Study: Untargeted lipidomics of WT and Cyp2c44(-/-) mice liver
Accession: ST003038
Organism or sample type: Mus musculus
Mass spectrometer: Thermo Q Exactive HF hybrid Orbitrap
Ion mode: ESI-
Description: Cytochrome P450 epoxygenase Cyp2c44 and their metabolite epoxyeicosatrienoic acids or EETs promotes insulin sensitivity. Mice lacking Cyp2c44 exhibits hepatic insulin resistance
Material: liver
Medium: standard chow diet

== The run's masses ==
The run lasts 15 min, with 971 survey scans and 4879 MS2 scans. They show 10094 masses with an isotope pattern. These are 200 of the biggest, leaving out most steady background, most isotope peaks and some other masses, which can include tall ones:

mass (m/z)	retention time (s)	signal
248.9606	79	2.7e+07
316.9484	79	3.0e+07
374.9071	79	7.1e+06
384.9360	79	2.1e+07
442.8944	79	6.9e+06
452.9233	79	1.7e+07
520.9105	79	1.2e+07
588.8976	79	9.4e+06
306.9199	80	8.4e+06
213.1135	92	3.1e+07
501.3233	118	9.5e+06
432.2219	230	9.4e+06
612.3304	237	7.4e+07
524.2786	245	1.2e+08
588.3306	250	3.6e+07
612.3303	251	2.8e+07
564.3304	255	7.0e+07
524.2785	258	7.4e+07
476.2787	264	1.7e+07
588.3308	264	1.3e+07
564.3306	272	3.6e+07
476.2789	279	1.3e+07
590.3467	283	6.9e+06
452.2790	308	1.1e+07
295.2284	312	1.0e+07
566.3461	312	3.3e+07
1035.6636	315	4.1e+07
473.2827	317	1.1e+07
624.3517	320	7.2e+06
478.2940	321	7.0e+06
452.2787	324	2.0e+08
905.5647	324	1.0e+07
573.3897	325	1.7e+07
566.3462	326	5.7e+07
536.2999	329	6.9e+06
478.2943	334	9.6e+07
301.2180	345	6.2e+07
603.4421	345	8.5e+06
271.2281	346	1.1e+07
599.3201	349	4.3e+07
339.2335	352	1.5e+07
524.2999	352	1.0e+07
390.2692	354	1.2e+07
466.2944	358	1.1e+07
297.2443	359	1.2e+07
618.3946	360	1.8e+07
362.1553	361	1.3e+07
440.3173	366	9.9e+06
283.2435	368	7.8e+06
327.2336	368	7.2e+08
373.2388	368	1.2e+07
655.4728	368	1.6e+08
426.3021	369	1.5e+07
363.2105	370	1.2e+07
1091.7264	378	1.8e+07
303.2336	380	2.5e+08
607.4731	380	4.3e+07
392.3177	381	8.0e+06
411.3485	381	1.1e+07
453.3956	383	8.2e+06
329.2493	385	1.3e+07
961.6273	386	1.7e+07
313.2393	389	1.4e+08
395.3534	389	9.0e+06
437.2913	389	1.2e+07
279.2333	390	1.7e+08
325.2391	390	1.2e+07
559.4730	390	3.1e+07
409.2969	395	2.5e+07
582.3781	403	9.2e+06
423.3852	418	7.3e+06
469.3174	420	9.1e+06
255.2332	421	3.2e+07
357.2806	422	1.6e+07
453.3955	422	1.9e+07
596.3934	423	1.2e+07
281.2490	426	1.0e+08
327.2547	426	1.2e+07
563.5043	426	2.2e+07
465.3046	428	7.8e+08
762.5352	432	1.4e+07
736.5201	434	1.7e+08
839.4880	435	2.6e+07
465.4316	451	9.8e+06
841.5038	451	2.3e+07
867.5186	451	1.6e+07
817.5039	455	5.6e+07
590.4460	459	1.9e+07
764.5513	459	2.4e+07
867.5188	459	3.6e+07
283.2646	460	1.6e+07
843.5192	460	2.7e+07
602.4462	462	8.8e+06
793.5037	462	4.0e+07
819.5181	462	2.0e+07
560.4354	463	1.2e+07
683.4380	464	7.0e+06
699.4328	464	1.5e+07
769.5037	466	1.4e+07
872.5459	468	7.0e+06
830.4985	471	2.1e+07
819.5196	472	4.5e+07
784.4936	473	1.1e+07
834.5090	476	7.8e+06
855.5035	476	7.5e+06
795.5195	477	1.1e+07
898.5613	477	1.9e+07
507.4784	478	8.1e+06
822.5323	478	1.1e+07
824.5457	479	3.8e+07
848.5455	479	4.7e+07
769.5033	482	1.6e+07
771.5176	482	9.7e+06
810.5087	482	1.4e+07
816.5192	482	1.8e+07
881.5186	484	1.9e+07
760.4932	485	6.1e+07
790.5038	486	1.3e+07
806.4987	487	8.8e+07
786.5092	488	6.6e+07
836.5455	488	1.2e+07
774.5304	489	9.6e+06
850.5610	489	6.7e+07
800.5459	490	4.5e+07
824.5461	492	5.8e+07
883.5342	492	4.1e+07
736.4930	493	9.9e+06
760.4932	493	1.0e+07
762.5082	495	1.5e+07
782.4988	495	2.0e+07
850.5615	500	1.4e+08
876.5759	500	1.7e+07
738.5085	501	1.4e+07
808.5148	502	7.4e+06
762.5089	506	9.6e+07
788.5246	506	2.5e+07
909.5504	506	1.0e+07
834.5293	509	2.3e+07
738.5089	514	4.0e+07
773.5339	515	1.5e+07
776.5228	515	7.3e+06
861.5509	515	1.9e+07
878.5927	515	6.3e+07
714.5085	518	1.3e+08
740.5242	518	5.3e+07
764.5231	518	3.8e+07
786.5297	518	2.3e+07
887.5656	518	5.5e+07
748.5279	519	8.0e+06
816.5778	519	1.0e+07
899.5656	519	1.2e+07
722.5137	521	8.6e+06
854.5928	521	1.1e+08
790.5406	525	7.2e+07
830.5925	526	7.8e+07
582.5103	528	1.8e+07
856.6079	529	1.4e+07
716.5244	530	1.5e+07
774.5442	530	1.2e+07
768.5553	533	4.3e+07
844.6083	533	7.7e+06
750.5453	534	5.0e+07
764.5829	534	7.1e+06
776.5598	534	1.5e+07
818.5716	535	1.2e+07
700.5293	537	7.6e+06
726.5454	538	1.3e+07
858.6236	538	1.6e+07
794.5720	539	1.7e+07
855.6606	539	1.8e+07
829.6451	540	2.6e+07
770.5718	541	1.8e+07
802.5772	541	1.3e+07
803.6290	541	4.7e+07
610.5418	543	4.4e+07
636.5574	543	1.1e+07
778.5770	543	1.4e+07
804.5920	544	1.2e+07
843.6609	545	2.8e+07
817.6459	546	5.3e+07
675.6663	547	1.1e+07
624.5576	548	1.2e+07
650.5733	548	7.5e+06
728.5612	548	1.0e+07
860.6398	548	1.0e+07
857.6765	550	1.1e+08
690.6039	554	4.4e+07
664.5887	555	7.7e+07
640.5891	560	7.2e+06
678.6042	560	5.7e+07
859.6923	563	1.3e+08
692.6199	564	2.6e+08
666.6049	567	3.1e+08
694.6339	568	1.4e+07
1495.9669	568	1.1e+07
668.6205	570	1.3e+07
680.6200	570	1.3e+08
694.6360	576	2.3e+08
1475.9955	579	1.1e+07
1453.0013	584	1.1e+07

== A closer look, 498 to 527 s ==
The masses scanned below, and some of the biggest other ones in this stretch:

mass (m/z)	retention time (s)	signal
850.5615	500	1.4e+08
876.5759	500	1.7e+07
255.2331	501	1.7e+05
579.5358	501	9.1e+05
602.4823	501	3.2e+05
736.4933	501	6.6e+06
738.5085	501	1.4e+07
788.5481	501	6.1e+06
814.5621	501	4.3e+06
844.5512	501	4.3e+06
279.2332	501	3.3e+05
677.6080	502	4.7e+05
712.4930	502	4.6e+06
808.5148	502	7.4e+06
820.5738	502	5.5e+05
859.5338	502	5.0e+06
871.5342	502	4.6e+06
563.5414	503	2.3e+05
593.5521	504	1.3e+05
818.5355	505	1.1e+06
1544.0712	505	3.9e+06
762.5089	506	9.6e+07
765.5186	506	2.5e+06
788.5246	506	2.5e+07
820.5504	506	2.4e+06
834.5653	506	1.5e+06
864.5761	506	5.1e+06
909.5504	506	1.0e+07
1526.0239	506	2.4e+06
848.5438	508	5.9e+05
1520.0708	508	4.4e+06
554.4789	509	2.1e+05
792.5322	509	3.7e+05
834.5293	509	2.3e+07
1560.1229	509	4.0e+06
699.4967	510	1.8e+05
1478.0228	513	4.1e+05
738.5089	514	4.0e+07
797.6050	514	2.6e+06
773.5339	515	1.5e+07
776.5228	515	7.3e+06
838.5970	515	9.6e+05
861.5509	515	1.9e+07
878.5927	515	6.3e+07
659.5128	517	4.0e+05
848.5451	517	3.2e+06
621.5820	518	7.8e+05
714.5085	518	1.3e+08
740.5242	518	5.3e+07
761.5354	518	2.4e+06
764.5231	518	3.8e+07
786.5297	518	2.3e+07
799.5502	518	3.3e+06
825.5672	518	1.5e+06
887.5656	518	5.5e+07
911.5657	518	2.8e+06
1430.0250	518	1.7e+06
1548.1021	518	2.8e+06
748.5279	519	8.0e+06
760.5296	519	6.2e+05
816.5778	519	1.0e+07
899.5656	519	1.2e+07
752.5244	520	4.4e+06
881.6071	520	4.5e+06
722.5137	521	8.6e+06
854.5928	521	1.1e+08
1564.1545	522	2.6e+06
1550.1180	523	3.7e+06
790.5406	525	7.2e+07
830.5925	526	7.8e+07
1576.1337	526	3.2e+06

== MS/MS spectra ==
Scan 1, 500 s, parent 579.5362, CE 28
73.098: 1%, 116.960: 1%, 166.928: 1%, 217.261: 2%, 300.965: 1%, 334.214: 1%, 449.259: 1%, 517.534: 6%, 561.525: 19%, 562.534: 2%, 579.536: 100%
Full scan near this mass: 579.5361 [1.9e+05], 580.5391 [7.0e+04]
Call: The ion is C37H71O4-. A better scan would help confirm this.
Peak assignments:
  m/z 517.534 C36H69O- (loss of CH2O3)
  m/z 561.525 C37H69O3- (loss of H2O)
  m/z 579.536 C37H71O4- (precursor)

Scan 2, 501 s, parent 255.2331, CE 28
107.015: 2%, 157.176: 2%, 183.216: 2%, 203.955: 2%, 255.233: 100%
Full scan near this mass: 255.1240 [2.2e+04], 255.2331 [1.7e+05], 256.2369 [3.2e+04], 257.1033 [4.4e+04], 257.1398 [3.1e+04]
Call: Best ion formula, uncertain: C16H31O2-. May be an in-source fragment.

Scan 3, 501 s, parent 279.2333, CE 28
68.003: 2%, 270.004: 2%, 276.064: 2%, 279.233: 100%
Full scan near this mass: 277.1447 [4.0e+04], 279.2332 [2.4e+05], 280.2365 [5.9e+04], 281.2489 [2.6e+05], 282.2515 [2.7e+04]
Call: Best ion formula, uncertain: C18H31O2-. May be an in-source fragment.

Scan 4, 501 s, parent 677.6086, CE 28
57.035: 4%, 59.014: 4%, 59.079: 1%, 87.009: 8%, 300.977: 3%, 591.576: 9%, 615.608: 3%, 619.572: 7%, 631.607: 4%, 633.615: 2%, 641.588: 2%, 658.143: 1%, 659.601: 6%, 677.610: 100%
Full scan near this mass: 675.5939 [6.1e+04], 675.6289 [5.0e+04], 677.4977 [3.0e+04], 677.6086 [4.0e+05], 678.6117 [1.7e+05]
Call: Mass differences fit 2 H2O to 641.588. Low-mass fragments fit 87.009 C3H3O3-, 59.014 C2H3O2-, 57.035 C3H5O-.

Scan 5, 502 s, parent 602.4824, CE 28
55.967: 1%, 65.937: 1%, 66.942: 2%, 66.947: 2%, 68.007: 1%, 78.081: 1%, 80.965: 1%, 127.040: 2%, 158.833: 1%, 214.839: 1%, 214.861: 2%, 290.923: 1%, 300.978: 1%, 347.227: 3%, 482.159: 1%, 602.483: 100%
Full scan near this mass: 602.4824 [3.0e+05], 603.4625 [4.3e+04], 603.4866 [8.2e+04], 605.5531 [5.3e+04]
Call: [M-H]- of C34H69NO5S; a weak lead is CCCCCCCCCCCCCCCC(=O)NC(CS(=O)(=O)O)C(O)CCCCCCCCCCCCCCC or something close to it.

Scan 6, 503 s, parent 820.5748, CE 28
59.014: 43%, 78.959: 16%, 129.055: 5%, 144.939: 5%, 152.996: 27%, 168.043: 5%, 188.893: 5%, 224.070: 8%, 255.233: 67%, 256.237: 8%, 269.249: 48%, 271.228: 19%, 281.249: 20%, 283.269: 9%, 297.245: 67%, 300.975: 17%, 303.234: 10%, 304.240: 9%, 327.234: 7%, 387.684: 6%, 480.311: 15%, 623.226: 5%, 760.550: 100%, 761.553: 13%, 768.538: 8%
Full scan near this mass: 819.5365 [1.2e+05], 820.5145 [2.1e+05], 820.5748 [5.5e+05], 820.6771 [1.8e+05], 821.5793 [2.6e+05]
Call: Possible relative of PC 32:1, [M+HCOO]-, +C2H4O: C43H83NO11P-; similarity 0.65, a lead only. Low-mass fragments fit 59.014 C2H3O2-.

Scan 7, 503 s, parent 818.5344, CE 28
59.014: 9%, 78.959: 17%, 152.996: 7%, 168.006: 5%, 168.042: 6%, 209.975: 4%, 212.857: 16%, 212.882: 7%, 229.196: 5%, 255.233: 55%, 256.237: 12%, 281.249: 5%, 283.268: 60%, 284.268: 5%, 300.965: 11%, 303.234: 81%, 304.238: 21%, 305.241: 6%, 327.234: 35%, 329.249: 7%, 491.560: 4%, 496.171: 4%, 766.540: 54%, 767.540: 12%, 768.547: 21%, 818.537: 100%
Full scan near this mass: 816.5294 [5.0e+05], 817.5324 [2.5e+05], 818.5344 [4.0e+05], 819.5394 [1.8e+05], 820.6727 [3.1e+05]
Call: Low-mass fragments fit 168.042 C6H6N3O3-, 59.014 C2H3O2-.

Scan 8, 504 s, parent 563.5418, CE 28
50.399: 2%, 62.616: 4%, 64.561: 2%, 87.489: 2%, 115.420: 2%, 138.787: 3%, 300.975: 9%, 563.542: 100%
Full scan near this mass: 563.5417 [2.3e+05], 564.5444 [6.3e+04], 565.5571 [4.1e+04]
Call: Best ion formula, uncertain: C37H71O3-. This ion alone may not settle the call.

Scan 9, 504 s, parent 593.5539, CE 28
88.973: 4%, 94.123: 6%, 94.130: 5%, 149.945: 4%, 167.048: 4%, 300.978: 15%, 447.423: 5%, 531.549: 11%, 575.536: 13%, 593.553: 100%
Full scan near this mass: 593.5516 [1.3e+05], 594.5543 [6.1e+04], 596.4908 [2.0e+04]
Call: Reads as inorganic or metal-containing ion.

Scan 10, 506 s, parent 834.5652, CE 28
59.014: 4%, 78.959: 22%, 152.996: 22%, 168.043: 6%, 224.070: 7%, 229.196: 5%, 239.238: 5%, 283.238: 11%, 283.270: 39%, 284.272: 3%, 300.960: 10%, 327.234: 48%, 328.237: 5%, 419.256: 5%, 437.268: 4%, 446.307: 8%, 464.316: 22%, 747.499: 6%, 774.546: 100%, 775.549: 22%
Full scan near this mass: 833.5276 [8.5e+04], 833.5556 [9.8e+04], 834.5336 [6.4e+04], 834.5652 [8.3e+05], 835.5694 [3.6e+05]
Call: Probably PC O-38:7, C46H80NO7P, as [M+HCOO]-.
Peak assignments:
  m/z 59.014 C2H3O2-
  m/z 78.959 O3P-
  m/z 152.996 C3H6O5P-
  m/z 168.043 C4H11NO4P-
  m/z 224.070 C7H15NO5P-
  m/z 229.196 C17H25-
  m/z 239.238 C16H31O-
  m/z 327.234 C22H31O2-
  m/z 419.256 C21H40O6P-
  m/z 747.499 C43H72O8P- (loss of C4H9NO)
  m/z 774.546 C45H77NO7P- (loss of C2H4O2)

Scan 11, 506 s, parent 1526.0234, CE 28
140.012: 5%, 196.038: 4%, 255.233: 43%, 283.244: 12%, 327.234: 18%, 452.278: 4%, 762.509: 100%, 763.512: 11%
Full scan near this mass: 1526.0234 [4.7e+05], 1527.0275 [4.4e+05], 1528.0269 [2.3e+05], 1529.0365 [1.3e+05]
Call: The ion is C86H147N2O16P2-. This ion alone may not settle the call. Some main peaks are unassigned, so the spectrum may be mixed.

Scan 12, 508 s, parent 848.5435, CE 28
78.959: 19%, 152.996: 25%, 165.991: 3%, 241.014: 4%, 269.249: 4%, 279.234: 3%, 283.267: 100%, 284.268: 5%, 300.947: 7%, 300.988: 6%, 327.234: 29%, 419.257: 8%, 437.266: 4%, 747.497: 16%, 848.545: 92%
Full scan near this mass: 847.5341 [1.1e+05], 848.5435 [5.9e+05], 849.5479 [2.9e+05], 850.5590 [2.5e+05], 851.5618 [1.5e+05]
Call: The ion is C47H79NO10P-. A better scan would help confirm this.

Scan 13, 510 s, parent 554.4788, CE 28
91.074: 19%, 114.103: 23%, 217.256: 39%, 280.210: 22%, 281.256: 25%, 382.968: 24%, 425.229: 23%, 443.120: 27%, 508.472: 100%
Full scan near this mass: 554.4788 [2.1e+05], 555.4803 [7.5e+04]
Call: Best ion formula, uncertain: C33H64NO5-. Some main peaks are unassigned, so the spectrum may be mixed.

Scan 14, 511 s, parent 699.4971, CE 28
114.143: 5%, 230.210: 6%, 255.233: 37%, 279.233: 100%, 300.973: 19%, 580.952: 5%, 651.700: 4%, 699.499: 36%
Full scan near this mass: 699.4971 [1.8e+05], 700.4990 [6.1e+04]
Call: Ion C39H72O8P-, likely [M-H]- of C39H73O8P; structure open. Likely class: Glycerophospholipids.
Ranked candidates for C39H73O8P [M-H]-:
  CCCCCC=CCC=CCCCCCCCC(=O)OCC(COP(=O)(O)OCC)OC(=O)CCCCCCCCCCCCCCC, p=0.27
  1-palmitoyl-2-linoleoyl-glycero-3-phosphoethanol, CCCCCC=CCC=CCCCCCCCC(=O)OC(COC(=O)CCCCCCCCCCCCCCC)COP(=O)(O)OCC, p=0.23
  CCCCCC=CCC=CCCCCCCCC(=O)OC(COC(=O)CCCCCCCCCCCCCCCC)COP(=O)(O)OC, p=0.10
  CCCCCC=CCC=CCCCCCCCC(=O)OC(COC(=O)C(C)CCCCCCCCCCCCC)COP(=O)(O)OCC, p=0.09
  none of these, p=0.31
Peak assignments:
  m/z 255.233 C16H31O2-
  m/z 279.233 C18H31O2-
  m/z 699.499 C39H72O8P- (precursor)

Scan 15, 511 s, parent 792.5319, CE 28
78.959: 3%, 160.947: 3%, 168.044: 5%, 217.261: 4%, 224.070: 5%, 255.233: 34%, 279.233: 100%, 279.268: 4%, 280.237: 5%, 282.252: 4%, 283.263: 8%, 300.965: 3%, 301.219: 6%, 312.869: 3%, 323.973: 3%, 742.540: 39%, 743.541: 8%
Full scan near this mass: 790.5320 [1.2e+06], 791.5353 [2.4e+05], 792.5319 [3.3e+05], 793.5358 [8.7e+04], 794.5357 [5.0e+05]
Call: Ion C42H80ClNO8P-, likely [M+Cl]- of C42H80NO8P; structure open. Likely class: Glycerophospholipids.
Peak assignments:
  m/z 255.233 C16H31O2-
  m/z 279.233 C18H31O2-
  m/z 301.219 C20H29O2-

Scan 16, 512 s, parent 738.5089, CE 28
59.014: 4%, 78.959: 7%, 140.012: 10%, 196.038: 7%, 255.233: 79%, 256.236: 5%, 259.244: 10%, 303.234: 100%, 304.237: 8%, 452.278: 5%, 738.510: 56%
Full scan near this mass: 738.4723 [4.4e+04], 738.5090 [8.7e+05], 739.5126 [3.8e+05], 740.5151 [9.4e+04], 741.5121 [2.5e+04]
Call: Fragments are those of a phosphatidylethanolamine. Mass fits PE 16:0_20:4, C41H74NO8P, as [M-H]-.
Peak assignments:
  m/z 59.014 C2H3O2-
  m/z 78.959 O3P-
  m/z 140.012 C2H7NO4P-
  m/z 196.038 C5H11NO5P-
  m/z 255.233 C16H31O2-
  m/z 259.244 C19H31-
  m/z 303.234 C20H31O2-
  m/z 452.278 C21H43NO7P-
  m/z 738.510 C41H73NO8P- (precursor)

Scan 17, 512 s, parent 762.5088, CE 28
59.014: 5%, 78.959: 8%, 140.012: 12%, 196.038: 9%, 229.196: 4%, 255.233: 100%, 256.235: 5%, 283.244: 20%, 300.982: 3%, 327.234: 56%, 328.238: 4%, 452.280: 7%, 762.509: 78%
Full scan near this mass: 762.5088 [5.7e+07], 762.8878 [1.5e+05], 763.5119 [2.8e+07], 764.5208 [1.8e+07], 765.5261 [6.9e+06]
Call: PE 16:0_22:6, C43H74NO8P, [M-H]-; phosphatidylethanolamine by its class-specific fragments.
Peak assignments:
  m/z 59.014 C2H3O2-
  m/z 78.959 O3P-
  m/z 140.012 C2H7NO4P-
  m/z 196.038 C5H11NO5P-
  m/z 229.196 C17H25-
  m/z 255.233 C16H31O2-
  m/z 283.244 C21H31-
  m/z 327.234 C22H31O2-
  m/z 762.509 C43H73NO8P- (precursor)

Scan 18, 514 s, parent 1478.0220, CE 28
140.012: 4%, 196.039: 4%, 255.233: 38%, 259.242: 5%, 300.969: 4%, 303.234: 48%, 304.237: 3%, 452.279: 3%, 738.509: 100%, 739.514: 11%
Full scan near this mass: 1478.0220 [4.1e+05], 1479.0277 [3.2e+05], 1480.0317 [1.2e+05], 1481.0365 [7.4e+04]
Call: Comes out with scan 16, and the two masses fit one molecule, C41H74NO8P, as [M-H]- there and [2M-H]- here. That would make the ion C82H147N2O16P2-.

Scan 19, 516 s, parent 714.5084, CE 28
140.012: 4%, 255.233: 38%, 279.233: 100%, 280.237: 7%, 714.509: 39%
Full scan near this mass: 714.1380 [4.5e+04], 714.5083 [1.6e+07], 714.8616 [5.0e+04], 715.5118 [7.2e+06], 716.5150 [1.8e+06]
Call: phosphatidylethanolamine; PE 16:0_18:2; C39H74NO8P; [M-H]-.
Peak assignments:
  m/z 140.012 C2H7NO4P-
  m/z 255.233 C16H31O2-
  m/z 279.233 C18H31O2-
  m/z 714.509 C39H73NO8P- (precursor)

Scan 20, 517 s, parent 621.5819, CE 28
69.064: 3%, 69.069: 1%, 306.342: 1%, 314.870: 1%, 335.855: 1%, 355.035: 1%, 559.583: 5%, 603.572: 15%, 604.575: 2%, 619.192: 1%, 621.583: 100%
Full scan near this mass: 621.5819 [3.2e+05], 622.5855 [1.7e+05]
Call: Tentative formulas, best first: C40H77O4- 0.90. The first would be C40H78O4 as [M-H]-. Under C40H77O4-: fragment formulas: 603.572 C40H75O3-, 559.583 C39H75O-. Mass differences fit H2O to 603.572.

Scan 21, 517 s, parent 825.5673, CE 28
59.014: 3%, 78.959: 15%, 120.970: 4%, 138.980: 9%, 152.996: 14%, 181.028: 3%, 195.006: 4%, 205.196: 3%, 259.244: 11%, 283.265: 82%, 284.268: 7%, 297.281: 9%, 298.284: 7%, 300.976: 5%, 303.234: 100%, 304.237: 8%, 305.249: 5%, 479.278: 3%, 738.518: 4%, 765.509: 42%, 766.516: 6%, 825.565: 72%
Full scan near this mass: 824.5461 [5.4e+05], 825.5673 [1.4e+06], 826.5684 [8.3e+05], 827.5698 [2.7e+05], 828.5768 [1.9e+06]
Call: Best ion formula, uncertain: C46H82O10P-.
Peak assignments:
  m/z 78.959 O3P-
  m/z 138.980 C2H4O5P-
  m/z 152.996 C3H6O5P-
  m/z 195.006 C5H8O6P-
  m/z 259.244 C19H31-
  m/z 283.265 C18H35O2-
  m/z 297.281 C19H37O2-
  m/z 300.976 C10H6O9P-
  m/z 303.234 C20H31O2-
  m/z 305.249 C20H33O2-
  m/z 765.509 C43H74O9P- (loss of C3H8O)
  m/z 825.565 C46H82O10P- (precursor)

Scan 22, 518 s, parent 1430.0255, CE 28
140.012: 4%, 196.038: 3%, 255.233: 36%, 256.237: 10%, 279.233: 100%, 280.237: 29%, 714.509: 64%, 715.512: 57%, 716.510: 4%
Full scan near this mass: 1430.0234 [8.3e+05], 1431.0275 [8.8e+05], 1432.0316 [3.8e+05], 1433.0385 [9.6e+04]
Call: Comes out with scan 19, and the two masses fit one molecule, C39H74NO8P, as [M-H]- there and [2M-H]- here. The ion is then C78H147N2O16P2-.

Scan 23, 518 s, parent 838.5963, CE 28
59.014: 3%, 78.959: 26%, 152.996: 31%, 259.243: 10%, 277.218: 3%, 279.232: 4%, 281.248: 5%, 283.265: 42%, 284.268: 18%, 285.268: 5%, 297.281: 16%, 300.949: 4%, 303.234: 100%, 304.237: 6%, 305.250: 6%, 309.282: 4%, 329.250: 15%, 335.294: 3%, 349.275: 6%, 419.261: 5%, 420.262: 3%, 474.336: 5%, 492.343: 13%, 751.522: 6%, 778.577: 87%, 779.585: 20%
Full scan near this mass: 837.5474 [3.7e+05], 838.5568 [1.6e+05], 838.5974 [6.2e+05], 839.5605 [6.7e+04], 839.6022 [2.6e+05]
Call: Ion C47H85NO9P-, likely [M+HCOO]- of C46H84NO7P; structure open. Likely class: Glycerophospholipids. A better scan would help confirm this.
Peak assignments:
  m/z 78.959 O3P-
  m/z 152.996 C3H6O5P-
  m/z 259.243 C19H31-
  m/z 281.248 C18H33O2-
  m/z 283.265 C18H35O2-
  m/z 297.281 C19H37O2-
  m/z 303.234 C20H31O2-
  m/z 305.250 C20H33O2-
  m/z 329.250 C22H33O2-
  m/z 349.275 C22H37O3-
  m/z 419.261 C28H35O3-
  m/z 474.336 C25H49NO5P-
  m/z 778.577 C45H81NO7P- (loss of C2H4O2)
  m/z 779.585 C45H82NO7P-•

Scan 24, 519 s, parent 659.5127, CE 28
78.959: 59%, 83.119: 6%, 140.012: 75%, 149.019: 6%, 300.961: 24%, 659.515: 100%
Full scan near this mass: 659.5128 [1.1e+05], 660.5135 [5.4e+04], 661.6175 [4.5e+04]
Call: Ion C36H72N2O6P-, likely [M-H]- of C36H73N2O6P; structure open.
Peak assignments:
  m/z 78.959 O3P-
  m/z 140.012 C2H7NO4P-
  m/z 659.515 C36H72N2O6P- (precursor)

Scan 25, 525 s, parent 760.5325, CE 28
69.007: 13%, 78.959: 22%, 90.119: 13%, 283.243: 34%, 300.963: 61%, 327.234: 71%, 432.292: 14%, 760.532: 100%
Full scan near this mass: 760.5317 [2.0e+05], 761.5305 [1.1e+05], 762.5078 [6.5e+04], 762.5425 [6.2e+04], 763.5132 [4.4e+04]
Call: The ion is C44H75NO7P-. Likely class: Glycerophospholipids. A better scan would help confirm this.
Peak assignments:
  m/z 78.959 O3P-
  m/z 283.243 C21H31-
  m/z 327.234 C22H31O2-
  m/z 760.532 C44H75NO7P- (precursor)

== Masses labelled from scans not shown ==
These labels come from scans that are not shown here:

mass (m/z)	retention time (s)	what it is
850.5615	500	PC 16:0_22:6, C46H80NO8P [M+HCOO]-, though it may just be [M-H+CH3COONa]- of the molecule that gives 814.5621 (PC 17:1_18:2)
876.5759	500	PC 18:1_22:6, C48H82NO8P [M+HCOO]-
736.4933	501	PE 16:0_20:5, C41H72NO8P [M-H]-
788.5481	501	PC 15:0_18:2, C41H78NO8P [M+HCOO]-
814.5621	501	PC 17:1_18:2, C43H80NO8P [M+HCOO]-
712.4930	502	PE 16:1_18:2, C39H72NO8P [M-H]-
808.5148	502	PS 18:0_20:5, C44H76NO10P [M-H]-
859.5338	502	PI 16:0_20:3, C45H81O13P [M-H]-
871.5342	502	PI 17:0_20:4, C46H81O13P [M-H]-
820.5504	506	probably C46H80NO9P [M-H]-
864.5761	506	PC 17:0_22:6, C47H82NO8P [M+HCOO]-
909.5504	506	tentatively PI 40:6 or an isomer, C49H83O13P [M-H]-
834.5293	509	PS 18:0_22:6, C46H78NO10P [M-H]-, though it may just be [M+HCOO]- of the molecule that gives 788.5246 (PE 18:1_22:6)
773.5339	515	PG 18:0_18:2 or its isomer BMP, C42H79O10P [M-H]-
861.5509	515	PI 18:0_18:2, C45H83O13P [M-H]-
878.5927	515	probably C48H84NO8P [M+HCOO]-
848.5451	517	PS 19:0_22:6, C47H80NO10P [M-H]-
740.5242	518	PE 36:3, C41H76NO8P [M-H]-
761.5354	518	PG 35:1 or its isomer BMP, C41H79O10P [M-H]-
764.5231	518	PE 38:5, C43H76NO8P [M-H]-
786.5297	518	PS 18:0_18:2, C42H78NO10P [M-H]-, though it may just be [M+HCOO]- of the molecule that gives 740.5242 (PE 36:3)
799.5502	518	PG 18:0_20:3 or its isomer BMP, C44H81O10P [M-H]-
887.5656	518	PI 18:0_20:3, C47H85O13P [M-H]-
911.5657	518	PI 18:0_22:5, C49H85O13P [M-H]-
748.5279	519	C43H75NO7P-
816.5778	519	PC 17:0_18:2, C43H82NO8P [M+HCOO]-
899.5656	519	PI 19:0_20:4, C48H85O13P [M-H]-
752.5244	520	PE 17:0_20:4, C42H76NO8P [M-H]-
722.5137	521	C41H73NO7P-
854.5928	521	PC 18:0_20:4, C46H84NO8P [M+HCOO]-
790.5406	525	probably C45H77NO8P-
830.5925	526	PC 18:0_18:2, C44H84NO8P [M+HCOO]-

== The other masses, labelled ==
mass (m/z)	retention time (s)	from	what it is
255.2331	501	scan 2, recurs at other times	tentatively C16H31O2- (perhaps background, or a peak's tail)
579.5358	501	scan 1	probably C37H71O4-
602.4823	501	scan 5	tentatively CCCCCCCCCCCCCCCC(=O)NC(CS(=O)(=O)O)C(O)CCCCCCCCCCCCCCC or an isomer, C34H69NO5S [M-H]-
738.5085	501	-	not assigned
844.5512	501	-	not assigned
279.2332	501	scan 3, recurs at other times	tentatively C18H31O2- (perhaps background, or a peak's tail)
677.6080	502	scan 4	not assigned
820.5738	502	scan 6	not assigned
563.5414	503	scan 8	tentatively C37H71O3-
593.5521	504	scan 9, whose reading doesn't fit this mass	not assigned
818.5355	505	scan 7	not assigned
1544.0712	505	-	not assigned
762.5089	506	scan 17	PE 16:0_22:6, C43H74NO8P [M-H]-
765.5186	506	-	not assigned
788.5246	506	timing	probably [M-H]- of the molecule that gives 848.5438 (C45H76NO8P)
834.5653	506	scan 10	likely PC O-38:7, C46H80NO7P [M+HCOO]-
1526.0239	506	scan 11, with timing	probably [2M-H]- of the molecule that gives 762.5089 (PE 16:0_22:6)
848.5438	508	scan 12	probably C47H79NO10P-, which with 788.5246 fits [M+CH3COO]- of C45H76NO8P
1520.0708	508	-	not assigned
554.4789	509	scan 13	tentatively C33H64NO5- (the spectrum may be mixed)
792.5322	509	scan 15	probably C42H80NO8P [M+Cl]-
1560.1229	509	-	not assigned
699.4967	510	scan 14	probably C39H73O8P [M-H]-
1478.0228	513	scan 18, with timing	probably [2M-H]- of the molecule that gives 738.5089 (PE 16:0_20:4)
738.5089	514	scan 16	PE 16:0_20:4, C41H74NO8P [M-H]-
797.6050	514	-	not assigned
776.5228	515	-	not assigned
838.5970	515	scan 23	probably C46H84NO7P [M+HCOO]-
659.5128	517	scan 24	probably C36H73N2O6P [M-H]-
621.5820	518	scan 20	not assigned
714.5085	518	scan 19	PE 16:0_18:2, C39H74NO8P [M-H]-
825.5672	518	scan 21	tentatively C46H82O10P-
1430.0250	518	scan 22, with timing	probably [2M-H]- of the molecule that gives 714.5085 (PE 16:0_18:2)
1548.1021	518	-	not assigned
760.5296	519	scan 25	probably C44H75NO7P-
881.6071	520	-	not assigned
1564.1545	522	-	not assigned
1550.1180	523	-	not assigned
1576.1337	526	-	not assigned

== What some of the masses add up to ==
- At 506 s, 2 masses probably come from one molecule, PE 16:0_22:6 (C43H74NO8P): 762.5089 [M-H]- and 1526.0239 [2M-H]-.
- At 508 s, 2 masses probably come from one molecule, C45H76NO8P: 848.5438 [M+CH3COO]- and 788.5246 [M-H]-.
- At 514 s, 2 masses probably come from one molecule, PE 16:0_20:4 (C41H74NO8P): 738.5089 [M-H]- and 1478.0228 [2M-H]-.
- At 518 s, 2 masses probably come from one molecule, PE 16:0_18:2 (C39H74NO8P): 714.5085 [M-H]- and 1430.0250 [2M-H]-.